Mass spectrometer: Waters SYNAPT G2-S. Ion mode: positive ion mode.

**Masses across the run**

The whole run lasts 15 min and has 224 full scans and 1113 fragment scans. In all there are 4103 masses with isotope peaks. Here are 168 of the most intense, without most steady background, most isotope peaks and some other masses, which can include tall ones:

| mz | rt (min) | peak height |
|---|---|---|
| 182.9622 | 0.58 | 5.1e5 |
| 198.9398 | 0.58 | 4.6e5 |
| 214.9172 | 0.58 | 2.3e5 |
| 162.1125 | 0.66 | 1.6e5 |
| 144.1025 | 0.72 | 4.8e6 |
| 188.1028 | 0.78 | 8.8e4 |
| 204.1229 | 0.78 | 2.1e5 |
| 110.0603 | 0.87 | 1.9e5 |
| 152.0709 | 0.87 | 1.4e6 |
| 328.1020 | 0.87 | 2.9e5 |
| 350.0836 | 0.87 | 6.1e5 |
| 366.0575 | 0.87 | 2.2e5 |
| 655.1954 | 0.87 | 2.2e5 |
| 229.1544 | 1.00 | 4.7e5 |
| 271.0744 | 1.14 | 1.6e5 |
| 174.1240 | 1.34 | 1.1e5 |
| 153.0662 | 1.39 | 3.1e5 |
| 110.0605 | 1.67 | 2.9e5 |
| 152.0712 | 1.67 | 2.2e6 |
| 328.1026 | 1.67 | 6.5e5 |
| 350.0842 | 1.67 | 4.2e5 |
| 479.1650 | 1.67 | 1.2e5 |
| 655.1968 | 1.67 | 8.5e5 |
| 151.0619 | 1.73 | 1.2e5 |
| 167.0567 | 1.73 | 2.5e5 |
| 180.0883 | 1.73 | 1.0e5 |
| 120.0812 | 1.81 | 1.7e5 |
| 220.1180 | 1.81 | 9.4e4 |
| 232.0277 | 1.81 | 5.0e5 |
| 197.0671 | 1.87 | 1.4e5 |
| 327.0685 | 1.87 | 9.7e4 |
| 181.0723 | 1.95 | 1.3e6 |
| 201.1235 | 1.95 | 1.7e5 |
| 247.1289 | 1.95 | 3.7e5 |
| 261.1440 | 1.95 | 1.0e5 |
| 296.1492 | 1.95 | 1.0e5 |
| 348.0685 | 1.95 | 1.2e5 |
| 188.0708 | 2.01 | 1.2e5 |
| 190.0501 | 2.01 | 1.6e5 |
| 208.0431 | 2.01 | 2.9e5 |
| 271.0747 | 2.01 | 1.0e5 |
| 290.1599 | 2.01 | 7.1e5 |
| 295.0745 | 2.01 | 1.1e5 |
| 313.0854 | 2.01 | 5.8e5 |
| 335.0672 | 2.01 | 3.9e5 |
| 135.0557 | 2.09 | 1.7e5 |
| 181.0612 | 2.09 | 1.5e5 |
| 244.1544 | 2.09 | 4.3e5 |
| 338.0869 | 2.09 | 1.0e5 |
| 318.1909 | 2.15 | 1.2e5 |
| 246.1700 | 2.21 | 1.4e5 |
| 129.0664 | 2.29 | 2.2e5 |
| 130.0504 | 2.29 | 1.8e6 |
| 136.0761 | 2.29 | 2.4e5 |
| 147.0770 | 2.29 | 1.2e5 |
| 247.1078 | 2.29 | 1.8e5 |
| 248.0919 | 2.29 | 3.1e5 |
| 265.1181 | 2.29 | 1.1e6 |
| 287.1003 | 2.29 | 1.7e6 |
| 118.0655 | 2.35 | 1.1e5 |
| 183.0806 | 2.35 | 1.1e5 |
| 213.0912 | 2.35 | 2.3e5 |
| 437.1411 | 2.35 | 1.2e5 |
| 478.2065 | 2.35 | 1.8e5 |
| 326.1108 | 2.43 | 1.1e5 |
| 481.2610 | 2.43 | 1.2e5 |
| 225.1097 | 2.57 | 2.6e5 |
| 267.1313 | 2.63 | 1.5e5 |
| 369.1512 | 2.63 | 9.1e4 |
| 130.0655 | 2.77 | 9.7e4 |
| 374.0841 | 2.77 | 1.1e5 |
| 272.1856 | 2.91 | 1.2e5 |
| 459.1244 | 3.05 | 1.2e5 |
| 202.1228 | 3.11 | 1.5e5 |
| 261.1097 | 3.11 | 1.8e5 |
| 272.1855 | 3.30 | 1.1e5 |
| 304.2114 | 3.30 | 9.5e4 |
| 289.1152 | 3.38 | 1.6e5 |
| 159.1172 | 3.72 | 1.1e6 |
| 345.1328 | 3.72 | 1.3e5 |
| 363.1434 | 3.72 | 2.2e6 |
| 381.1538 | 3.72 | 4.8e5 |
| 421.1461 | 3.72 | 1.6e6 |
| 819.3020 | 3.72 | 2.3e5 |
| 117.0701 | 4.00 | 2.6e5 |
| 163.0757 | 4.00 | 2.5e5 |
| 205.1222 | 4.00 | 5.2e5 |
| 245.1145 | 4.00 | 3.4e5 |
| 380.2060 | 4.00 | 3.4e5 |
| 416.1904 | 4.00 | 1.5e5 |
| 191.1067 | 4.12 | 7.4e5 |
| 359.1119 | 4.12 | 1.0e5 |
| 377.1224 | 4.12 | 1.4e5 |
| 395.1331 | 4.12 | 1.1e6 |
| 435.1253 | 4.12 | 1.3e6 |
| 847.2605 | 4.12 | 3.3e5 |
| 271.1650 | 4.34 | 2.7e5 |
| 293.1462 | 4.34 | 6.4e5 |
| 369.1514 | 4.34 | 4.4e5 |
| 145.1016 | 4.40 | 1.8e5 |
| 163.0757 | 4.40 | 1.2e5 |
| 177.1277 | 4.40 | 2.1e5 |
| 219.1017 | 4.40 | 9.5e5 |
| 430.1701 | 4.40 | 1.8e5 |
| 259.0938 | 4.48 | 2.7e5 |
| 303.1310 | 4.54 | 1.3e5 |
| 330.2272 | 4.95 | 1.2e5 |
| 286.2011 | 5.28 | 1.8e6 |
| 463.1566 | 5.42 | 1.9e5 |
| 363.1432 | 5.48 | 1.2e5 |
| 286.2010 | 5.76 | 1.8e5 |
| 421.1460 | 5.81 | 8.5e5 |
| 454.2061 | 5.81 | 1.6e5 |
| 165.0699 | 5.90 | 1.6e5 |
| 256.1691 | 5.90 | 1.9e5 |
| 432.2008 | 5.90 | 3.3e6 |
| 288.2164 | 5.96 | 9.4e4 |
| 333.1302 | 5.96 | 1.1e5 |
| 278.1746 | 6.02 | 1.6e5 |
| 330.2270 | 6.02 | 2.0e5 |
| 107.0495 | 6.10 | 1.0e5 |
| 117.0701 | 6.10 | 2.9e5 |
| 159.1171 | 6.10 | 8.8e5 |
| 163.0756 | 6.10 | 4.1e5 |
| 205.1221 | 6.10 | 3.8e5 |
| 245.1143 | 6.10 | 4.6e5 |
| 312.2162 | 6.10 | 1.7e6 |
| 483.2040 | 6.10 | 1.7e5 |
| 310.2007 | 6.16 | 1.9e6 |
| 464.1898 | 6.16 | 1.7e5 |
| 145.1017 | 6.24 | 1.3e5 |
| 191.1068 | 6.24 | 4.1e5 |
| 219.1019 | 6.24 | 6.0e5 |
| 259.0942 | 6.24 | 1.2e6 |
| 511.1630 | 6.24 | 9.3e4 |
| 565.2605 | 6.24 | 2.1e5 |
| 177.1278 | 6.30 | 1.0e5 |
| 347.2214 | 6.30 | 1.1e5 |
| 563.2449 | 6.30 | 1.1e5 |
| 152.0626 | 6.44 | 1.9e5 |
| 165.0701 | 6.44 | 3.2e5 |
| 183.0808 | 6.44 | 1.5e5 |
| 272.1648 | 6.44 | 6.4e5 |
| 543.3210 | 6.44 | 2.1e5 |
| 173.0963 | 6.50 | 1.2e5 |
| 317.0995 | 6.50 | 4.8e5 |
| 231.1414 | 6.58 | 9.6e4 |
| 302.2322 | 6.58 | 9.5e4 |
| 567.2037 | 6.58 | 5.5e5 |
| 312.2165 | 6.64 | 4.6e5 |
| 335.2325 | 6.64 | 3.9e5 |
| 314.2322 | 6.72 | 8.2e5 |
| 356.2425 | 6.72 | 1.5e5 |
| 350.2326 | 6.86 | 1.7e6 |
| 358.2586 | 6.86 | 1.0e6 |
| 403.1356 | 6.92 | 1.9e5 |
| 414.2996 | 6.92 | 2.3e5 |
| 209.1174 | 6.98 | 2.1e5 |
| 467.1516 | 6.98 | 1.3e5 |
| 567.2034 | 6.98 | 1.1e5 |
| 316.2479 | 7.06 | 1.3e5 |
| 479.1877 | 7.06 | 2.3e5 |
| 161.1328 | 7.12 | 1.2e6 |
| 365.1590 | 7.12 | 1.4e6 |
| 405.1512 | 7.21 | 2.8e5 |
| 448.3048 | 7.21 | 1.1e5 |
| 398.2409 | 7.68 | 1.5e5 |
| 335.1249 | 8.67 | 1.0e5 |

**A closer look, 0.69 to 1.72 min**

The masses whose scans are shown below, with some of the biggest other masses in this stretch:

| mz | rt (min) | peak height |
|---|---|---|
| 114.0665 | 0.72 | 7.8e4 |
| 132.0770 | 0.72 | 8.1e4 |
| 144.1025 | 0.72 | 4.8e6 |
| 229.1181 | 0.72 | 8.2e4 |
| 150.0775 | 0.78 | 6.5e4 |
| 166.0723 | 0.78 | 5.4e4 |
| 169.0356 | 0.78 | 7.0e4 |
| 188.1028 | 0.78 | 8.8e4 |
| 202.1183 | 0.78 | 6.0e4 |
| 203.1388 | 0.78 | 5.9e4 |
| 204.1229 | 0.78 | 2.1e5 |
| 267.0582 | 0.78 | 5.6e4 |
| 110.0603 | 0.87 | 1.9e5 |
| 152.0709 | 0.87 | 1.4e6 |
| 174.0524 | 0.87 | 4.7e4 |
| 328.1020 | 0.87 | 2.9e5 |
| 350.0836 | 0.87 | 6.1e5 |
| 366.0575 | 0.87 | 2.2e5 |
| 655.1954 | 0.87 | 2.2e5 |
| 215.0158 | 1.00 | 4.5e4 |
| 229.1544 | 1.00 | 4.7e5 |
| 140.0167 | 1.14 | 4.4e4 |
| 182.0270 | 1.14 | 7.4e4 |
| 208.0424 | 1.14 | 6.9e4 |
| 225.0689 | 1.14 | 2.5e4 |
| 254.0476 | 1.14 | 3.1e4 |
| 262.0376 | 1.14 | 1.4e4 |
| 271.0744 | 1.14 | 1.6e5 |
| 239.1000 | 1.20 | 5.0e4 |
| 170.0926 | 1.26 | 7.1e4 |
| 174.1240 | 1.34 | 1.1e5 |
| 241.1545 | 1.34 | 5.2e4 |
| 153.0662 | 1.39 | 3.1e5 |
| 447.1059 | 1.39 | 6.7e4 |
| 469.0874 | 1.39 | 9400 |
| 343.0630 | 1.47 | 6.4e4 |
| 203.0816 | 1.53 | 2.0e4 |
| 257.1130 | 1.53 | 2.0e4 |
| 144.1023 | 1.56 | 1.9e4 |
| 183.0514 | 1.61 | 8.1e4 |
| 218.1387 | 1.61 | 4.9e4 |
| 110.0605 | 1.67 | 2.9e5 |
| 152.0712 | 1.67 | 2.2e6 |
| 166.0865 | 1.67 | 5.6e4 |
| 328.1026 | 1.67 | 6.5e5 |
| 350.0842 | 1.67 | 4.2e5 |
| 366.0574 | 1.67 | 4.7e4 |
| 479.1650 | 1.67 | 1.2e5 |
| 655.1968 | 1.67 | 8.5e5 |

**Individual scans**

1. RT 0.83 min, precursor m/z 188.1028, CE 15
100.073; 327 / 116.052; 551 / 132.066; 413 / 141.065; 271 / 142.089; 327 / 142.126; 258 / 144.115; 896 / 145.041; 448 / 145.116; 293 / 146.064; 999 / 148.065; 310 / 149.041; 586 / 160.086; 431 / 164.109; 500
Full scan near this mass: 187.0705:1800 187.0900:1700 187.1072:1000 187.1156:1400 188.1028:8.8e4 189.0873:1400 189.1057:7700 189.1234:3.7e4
Composition C7H14N3O3+; not identified further. Another ion of the same compound would help confirm this. Some main peaks are unassigned, so the spectrum may be mixed.

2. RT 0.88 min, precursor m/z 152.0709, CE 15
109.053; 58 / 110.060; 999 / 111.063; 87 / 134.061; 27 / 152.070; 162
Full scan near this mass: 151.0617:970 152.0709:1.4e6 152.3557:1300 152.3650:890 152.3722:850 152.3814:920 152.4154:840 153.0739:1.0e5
Tentatively Acetaminophen, CC(=O)Nc1ccc(O)cc1 or a related isomer (C8H9NO2, [M+H]+).
Candidates for C8H9NO2 [M+H]+, with the chance of each: 46% Acetaminophen, CC(=O)Nc1ccc(O)cc1 | 54% something else
Annotated peaks: 110.060 = C6H8NO+ loss of C2H2O | 152.070 = precursor

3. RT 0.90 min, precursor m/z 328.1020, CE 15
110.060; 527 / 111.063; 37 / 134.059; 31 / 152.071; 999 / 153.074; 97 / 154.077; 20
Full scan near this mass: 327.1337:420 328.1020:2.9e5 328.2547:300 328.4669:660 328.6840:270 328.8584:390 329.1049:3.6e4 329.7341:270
Tentatively CC(=O)Nc1ccccc1OC1OC(C(=O)O)C(O)C(O)C1O or a related isomer (C14H17NO8, [M+H]+). Likely class: Organooxygen compounds.
Candidates for C14H17NO8 [M+H]+, with the chance of each: 34% CC(=O)Nc1ccccc1OC1OC(C(=O)O)C(O)C(O)C1O | 11% Acetaminophen glucuronide, CC(=O)Nc1ccc(OC2OC(C(=O)O)C(O)C(O)C2O)cc1 | 4% CC(=O)Nc1ccc(OC(=O)C2OC(O)C(O)C(O)C2O)cc1 | 51% something else
Annotated peaks: 110.060 = C6H8NO+ | 152.071 = C8H10NO2+

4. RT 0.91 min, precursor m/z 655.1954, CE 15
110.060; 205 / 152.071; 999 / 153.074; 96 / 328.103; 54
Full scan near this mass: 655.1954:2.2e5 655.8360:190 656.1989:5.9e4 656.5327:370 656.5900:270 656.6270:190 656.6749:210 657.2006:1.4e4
Comes out with scan 3, and the two masses fit one molecule, C14H17NO8, as [M+H]+ there and [2M+H]+ here. So this ion is probably C28H35N2O16+.
Annotated peaks: 110.060 = C6H8NO+ | 152.071 = C8H10NO2+ | 328.103 = C14H18NO8+

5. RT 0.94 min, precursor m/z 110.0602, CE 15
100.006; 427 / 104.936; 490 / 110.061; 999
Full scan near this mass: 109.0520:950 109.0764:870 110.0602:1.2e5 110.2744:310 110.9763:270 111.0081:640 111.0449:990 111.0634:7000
Elutes with scan 2, which has this ion among its fragments, so it may be a piece broken off in the ion source. Without that clue: Composition C6H8NO+; not identified further. May be an in-source fragment.

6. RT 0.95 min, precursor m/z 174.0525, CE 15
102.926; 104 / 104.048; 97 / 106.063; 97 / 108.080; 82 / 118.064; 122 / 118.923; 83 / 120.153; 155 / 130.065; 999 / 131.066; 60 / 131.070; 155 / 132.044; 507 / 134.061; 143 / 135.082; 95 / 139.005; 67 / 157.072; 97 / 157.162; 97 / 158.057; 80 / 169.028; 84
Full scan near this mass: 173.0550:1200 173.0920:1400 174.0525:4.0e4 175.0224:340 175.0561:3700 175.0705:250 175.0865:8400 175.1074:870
Appears at about the same time as scan 2, and the two masses fit one molecule, C8H9NO2, as [M+H]+ there and [M+Na]+ here. The ion is then C8H9NNaO2+.

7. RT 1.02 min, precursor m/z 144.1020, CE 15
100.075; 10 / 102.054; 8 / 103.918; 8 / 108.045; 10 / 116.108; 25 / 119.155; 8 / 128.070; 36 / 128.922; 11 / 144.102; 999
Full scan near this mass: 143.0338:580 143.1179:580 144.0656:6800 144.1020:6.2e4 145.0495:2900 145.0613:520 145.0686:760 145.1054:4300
Composition C7H14NO2+; not identified further.
Annotated peaks: 100.075 = C5H10NO+ loss of C2H4O | 102.054 = C4H8NO2+ loss of C3H6 | 116.108 = C6H14NO+ loss of CO | 128.070 = C6H10NO2+ loss of CH4 | 144.102 = precursor

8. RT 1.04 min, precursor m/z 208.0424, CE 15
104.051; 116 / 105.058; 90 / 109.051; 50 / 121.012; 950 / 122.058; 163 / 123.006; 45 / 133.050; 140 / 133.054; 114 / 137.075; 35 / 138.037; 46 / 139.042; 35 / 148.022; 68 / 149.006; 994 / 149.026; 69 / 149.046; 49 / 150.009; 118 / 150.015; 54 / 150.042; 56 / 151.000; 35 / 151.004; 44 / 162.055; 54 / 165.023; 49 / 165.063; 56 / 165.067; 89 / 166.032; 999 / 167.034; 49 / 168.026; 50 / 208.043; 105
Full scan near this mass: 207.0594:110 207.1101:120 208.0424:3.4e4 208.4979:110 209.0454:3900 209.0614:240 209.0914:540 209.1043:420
Ion C10H10NO2S+, likely [M+H]+ of C10H9NO2S; structure open.
Annotated peaks: 104.051 = C7H6N+ | 121.012 = C7H5S+ loss of C3H5NO2 | 138.037 = C7H8NS+ loss of C3H2O2 | 148.022 = C8H6NS+ loss of C2H4O2 | 149.006 = C8H5OS+ loss of C2H5NO | 162.055 = C9H8NO2+ loss of CH2S | 166.032 = C8H8NOS+ loss of C2H2O | 208.043 = precursor

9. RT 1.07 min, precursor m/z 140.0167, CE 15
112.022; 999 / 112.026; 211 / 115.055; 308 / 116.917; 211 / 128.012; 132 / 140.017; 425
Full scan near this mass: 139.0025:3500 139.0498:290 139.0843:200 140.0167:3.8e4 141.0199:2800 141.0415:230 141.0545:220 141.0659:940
Tentative composition C6H6NOS+.
Annotated peaks: 112.022 = C5H6NS+ loss of CO | 140.017 = precursor

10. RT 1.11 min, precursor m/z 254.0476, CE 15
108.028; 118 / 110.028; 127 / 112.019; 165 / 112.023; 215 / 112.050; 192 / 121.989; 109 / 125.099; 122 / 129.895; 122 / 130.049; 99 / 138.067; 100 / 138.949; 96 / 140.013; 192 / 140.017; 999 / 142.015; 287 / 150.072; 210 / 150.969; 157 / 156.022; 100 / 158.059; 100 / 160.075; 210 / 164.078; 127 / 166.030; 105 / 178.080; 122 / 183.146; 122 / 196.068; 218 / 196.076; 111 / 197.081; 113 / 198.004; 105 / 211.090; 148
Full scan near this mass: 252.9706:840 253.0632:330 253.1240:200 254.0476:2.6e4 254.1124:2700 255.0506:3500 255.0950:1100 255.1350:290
Composition C11H12NO4S+; not identified further. Another ion of the same compound would help confirm this.
Annotated peaks: 112.023 = C5H6NS+ | 130.049 = C5H8NO3+ | 140.017 = C6H6NOS+ | 142.015 = C5H4NO4+ | 158.059 = C10H8NO+ loss of CH4O3S | 160.075 = C10H10NO+ loss of CH2O3S

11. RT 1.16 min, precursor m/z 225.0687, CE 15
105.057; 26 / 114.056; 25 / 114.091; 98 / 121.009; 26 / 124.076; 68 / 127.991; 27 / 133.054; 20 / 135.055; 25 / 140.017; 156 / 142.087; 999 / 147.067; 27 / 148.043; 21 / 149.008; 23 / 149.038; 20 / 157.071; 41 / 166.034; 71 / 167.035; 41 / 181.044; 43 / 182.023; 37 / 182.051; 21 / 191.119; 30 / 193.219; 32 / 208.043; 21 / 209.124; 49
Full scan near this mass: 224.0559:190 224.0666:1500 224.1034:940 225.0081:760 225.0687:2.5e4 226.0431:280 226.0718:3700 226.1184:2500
Elutes with scan 8, and the two masses fit one molecule, C10H9NO2S, as [M+H]+ there and [M+NH4]+ here. The ion is then C10H13N2O2S+.

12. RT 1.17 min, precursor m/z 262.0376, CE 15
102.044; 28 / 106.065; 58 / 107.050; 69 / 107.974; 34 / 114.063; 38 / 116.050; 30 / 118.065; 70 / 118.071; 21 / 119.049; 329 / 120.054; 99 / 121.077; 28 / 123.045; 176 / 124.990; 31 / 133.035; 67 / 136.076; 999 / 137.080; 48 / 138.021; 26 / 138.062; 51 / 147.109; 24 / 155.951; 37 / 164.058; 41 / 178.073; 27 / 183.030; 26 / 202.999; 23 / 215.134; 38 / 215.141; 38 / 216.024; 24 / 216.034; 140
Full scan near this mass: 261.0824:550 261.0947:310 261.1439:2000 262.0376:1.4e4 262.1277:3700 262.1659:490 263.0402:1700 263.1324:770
Ion C9H12NO6S+, likely [M+H]+ of C9H11NO6S; structure open. Likely class: Carboxylic acids and derivatives.
Candidates for C9H11NO6S [M+H]+, with the chance of each: 50% tyrosine O-sulfate, NC(Cc1ccc(OS(=O)(=O)O)cc1)C(=O)O | 50% something else
Annotated peaks: 106.065 = C7H8N+ | 107.050 = C7H7O+ | 118.065 = C8H8N+ | 119.049 = C8H7O+ | 123.045 = C7H7O2+ | 136.076 = C8H10NO+ | 216.034 = C8H10NO4S+ loss of CH2O2

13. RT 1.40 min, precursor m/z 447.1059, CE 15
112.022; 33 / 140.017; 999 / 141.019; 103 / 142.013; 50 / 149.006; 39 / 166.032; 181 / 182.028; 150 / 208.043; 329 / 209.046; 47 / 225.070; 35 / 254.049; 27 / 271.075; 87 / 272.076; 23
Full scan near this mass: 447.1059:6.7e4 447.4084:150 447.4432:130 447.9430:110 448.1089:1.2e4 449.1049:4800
Ion C17H23N2O10S+, likely [M+H]+ of C17H22N2O10S; structure open. Likely class: Carboxylic acids and derivatives.
Candidates for C17H22N2O10S [M+H]+, with the chance of each: 9% CC(=O)Nc1ccc(OC2OC(C(=O)O)C(O)C(O)C2O)c(SCC(N)C(=O)O)c1 (in silico) | 3% CC(=O)Nc1ccc(O)c(SCC(N)C(=O)OC2OC(C(=O)O)C(O)C(O)C2O)c1 (in silico) | 88% something else
Annotated peaks: 140.017 = C6H6NOS+ | 142.013 = C5H4NO4+ | 166.032 = C8H8NOS+ | 182.028 = C8H8NO2S+ | 208.043 = C10H10NO2S+ | 271.075 = C11H15N2O4S+

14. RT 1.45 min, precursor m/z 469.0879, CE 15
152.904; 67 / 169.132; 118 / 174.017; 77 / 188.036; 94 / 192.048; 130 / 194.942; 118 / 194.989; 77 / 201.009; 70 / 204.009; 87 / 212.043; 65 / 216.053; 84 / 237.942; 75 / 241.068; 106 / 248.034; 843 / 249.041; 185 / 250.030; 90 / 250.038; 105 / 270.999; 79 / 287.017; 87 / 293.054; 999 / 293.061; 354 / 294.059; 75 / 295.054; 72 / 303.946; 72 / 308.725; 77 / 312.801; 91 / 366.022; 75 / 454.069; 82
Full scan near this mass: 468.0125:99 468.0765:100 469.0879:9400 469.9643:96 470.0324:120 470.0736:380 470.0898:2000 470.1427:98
Appears at about the same time as scan 13, and the two masses fit one molecule, C17H22N2O10S, as [M+H]+ there and [M+Na]+ here. That would make the ion C17H22N2NaO10S+.
Annotated peaks: 201.009 = C8H6N2NaOS+ | 216.053 = C5H14NO6S+ | 250.038 = C8H12NO6S+

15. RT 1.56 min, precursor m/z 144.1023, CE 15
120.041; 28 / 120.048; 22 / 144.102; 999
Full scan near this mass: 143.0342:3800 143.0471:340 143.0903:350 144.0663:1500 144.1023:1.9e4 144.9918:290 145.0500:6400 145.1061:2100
Composition C7H14NO2+; not identified further. This scan alone may not settle the call.

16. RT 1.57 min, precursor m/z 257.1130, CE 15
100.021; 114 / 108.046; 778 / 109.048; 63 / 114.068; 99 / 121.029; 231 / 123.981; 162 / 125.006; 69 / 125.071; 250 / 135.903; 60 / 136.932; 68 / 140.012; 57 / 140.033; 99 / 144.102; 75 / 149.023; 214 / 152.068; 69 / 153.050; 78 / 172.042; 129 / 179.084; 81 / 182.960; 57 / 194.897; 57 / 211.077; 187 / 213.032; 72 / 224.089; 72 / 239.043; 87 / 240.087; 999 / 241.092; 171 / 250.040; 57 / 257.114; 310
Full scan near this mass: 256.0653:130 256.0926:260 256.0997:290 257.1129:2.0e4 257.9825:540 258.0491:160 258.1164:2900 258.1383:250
Tentative composition C11H17N2O5+.
Candidates for C11H16N2O5 [M+H]+, with the chance of each: 38% 1-(beta-Ribofuranosyl)-1,4-dihydronicotinamide, NC(=O)C1=CN(C2OC(CO)C(O)C2O)C=CC1 | 9% NC(=O)C1=CN(C2OC(CO)C(O)C2O)CC=C1 | 6% NC(=O)C1=CC=CN(C2OC(CO)C(O)C2O)C1 | 47% something else
Annotated peaks: 108.046 = C6H6NO+ | 121.029 = C7H5O2+ | 125.071 = C6H9N2O+ | 144.102 = C7H14NO2+ | 149.023 = C8H5O3+ | 153.050 = C3H9N2O5+ | 240.087 = C11H14NO5+ loss of NH3 | 257.114 = precursor

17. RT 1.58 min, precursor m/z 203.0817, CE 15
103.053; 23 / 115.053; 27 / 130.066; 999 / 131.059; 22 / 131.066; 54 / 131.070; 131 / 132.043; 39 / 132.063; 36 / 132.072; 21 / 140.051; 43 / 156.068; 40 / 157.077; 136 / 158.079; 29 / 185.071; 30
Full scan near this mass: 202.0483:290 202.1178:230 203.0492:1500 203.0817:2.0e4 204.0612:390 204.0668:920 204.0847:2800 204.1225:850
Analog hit: 2-Phenyl-1H-imidazole-4-carboxylic acid | O=C(O)c1cnc(-c2ccccc2)[nH]1 | [M+H]+ | delta +14.0157 | +CH2. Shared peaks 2, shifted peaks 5. Ion C11H11N2O2+, neutral C11H10N2O2. The formula is firmer than the structure.
Annotated peaks: 115.053 = C9H7+ loss of C2H4N2O2 | 130.066 = C9H8N+ loss of C2H3NO2 | 157.077 = C10H9N2+ loss of CH2O2 | 185.071 = C11H9N2O+ loss of H2O

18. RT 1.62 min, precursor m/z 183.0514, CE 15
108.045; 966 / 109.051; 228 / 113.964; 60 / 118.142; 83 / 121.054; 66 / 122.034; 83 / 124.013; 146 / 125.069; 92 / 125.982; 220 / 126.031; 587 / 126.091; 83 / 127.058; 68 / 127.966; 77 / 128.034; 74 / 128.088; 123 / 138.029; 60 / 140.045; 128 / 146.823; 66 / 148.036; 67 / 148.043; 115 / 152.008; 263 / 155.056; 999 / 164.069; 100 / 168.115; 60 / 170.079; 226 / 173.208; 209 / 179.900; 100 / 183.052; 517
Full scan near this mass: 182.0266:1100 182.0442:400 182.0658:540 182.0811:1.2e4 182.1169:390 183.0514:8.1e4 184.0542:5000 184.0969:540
Tentatively 1-methyluric acid, Cn1c(=O)[nH]c2[nH]c(=O)[nH]c2c1=O or a related isomer (C6H6N4O3, [M+H]+).

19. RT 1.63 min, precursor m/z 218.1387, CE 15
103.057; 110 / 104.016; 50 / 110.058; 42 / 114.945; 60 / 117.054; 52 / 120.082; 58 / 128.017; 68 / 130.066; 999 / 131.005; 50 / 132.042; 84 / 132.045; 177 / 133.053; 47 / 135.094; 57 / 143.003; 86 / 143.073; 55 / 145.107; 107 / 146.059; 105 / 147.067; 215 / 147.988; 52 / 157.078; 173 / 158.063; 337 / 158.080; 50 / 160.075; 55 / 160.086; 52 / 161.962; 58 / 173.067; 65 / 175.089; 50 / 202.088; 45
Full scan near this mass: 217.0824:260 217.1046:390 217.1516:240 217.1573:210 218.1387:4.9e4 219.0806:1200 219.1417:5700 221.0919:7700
By mass alone: 117.054 C5H9O3+. Formula: undetermined. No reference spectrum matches.

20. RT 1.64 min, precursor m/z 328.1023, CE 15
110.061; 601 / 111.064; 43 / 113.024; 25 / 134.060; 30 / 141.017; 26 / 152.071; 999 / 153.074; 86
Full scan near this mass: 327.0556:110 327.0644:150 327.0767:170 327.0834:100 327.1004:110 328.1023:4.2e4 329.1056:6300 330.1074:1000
Tentatively CC(=O)Nc1ccccc1OC1OC(C(=O)O)C(O)C(O)C1O or a related isomer (C14H17NO8, [M+H]+). Likely class: Organooxygen compounds.
Candidates for C14H17NO8 [M+H]+, with the chance of each: 41% CC(=O)Nc1ccccc1OC1OC(C(=O)O)C(O)C(O)C1O | 11% Acetaminophen glucuronide, CC(=O)Nc1ccc(OC2OC(C(=O)O)C(O)C(O)C2O)cc1 | 4% CC(=O)Nc1ccc(OC(=O)C2OC(O)C(O)C(O)C2O)cc1 | 44% something else
Annotated peaks: 110.061 = C6H8NO+ | 152.071 = C8H10NO2+

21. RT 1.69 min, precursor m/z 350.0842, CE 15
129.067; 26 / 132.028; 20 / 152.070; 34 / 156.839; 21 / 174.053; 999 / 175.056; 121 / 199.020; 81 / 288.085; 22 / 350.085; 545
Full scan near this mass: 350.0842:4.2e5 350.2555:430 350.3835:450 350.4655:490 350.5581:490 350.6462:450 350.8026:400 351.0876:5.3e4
Comes out with scan 20, and together they fit one molecule, C14H17NO8, as [M+H]+ there and [M+Na]+ here. From this scan alone: [M+Na]+ of C14H17NO8; probably Acetaminophen glucuronide, CC(=O)Nc1ccc(OC2OC(C(=O)O)C(O)C(O)C2O)cc1 or a near isomer. Likely class: Organooxygen compounds.
Candidates for C14H17NO8 [M+Na]+, with the chance of each: 50% Acetaminophen glucuronide, CC(=O)Nc1ccc(OC2OC(C(=O)O)C(O)C(O)C2O)cc1 | 50% something else
Annotated peaks: 174.053 = C8H9NNaO2+ | 199.020 = C6H8NaO6+ | 350.085 = precursor

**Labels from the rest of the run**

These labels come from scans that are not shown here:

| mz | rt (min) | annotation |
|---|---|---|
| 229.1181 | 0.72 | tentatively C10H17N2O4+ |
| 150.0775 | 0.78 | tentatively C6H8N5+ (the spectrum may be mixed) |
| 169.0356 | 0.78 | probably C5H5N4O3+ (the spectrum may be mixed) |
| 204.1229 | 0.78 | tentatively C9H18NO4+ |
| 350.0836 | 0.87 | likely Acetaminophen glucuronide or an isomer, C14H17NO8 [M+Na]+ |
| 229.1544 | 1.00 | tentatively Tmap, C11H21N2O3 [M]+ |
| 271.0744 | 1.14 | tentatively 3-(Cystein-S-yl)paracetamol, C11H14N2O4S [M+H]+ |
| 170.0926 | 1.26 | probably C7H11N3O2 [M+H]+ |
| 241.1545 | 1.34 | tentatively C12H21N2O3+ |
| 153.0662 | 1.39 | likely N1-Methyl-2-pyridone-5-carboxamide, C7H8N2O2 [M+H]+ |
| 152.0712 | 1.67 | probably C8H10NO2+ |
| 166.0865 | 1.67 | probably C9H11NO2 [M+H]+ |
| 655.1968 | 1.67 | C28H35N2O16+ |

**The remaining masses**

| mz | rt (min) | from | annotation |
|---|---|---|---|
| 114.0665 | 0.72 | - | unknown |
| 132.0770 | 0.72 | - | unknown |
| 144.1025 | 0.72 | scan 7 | C7H14NO2+ |
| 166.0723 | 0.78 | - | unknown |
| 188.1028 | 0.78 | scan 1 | probably C7H14N3O3+ (the spectrum may be mixed) |
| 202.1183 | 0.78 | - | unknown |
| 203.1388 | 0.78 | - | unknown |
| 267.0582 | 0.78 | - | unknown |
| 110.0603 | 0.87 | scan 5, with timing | C6H8NO+, probably an in-source fragment of the molecule that gives 152.0709 (tentatively Acetaminophen or an isomer) |
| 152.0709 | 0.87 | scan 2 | tentatively Acetaminophen or an isomer, C8H9NO2 [M+H]+ |
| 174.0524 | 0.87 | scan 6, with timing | probably [M+Na]+ of the molecule that gives 152.0709 (tentatively Acetaminophen or an isomer) |
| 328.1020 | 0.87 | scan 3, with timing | tentatively CC(=O)Nc1ccccc1OC1OC(C(=O)O)C(O)C(O)C1O or an isomer, C14H17NO8 [M+H]+, though it may just be [M+H]+ of the molecule that gives 350.0836 (likely Acetaminophen glucuronide or an isomer) |
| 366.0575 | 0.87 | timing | probably [M+K]+ of the molecule that gives 350.0836 (likely Acetaminophen glucuronide or an isomer) |
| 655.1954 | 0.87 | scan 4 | C28H35N2O16+ |
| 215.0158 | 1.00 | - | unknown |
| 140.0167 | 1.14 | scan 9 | tentatively C6H6NOS+ |
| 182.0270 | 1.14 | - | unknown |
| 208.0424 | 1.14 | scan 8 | probably C10H9NO2S [M+H]+ |
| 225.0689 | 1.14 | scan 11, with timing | probably [M+NH4]+ of the molecule that gives 208.0424 (C10H9NO2S) |
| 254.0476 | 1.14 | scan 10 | probably C11H12NO4S+ |
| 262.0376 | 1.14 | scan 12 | probably C9H11NO6S [M+H]+ |
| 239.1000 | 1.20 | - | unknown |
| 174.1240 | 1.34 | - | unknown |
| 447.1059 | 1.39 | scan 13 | probably C17H22N2O10S [M+H]+ |
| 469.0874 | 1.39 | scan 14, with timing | probably [M+Na]+ of the molecule that gives 447.1059 (C17H22N2O10S) |
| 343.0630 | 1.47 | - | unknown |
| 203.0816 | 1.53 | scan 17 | probably C11H10N2O2 [M+H]+ |
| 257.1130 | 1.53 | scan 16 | tentatively C11H17N2O5+ |
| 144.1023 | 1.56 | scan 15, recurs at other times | probably C7H14NO2+ (perhaps background, or a peak's tail) |
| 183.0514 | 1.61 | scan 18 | tentatively 1-methyluric acid or an isomer, C6H6N4O3 [M+H]+ |
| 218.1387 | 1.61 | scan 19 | unknown |
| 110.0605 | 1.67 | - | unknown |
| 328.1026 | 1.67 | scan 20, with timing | tentatively CC(=O)Nc1ccccc1OC1OC(C(=O)O)C(O)C(O)C1O or an isomer, C14H17NO8 [M+H]+, though it may just be [M+H]+ of the molecule that gives 350.0842 (likely Acetaminophen glucuronide or an isomer) |
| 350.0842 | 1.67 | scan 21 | likely Acetaminophen glucuronide or an isomer, C14H17NO8 [M+Na]+ |
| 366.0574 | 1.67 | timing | probably [M+K]+ of the molecule that gives 350.0842 (likely Acetaminophen glucuronide or an isomer) |
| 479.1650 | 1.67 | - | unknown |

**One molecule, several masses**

- At 0.87 min, 2 masses probably come from one molecule, likely Acetaminophen glucuronide or an isomer (C14H17NO8): 350.0836 [M+Na]+ and 366.0575 [M+K]+.
- At 0.87 min, 3 masses probably come from one molecule, tentatively Acetaminophen or an isomer (C8H9NO2): 152.0709 [M+H]+, 174.0524 [M+Na]+ and 110.0603 fragment.
- At 1.14 min, 2 masses probably come from one molecule, C10H9NO2S: 208.0424 [M+H]+ and 225.0689 [M+NH4]+.
- At 1.39 min, 2 masses probably come from one molecule, C17H22N2O10S: 447.1059 [M+H]+ and 469.0874 [M+Na]+.
- At 1.67 min, 2 masses probably come from one molecule, likely Acetaminophen glucuronide or an isomer (C14H17NO8): 350.0842 [M+Na]+ and 366.0574 [M+K]+.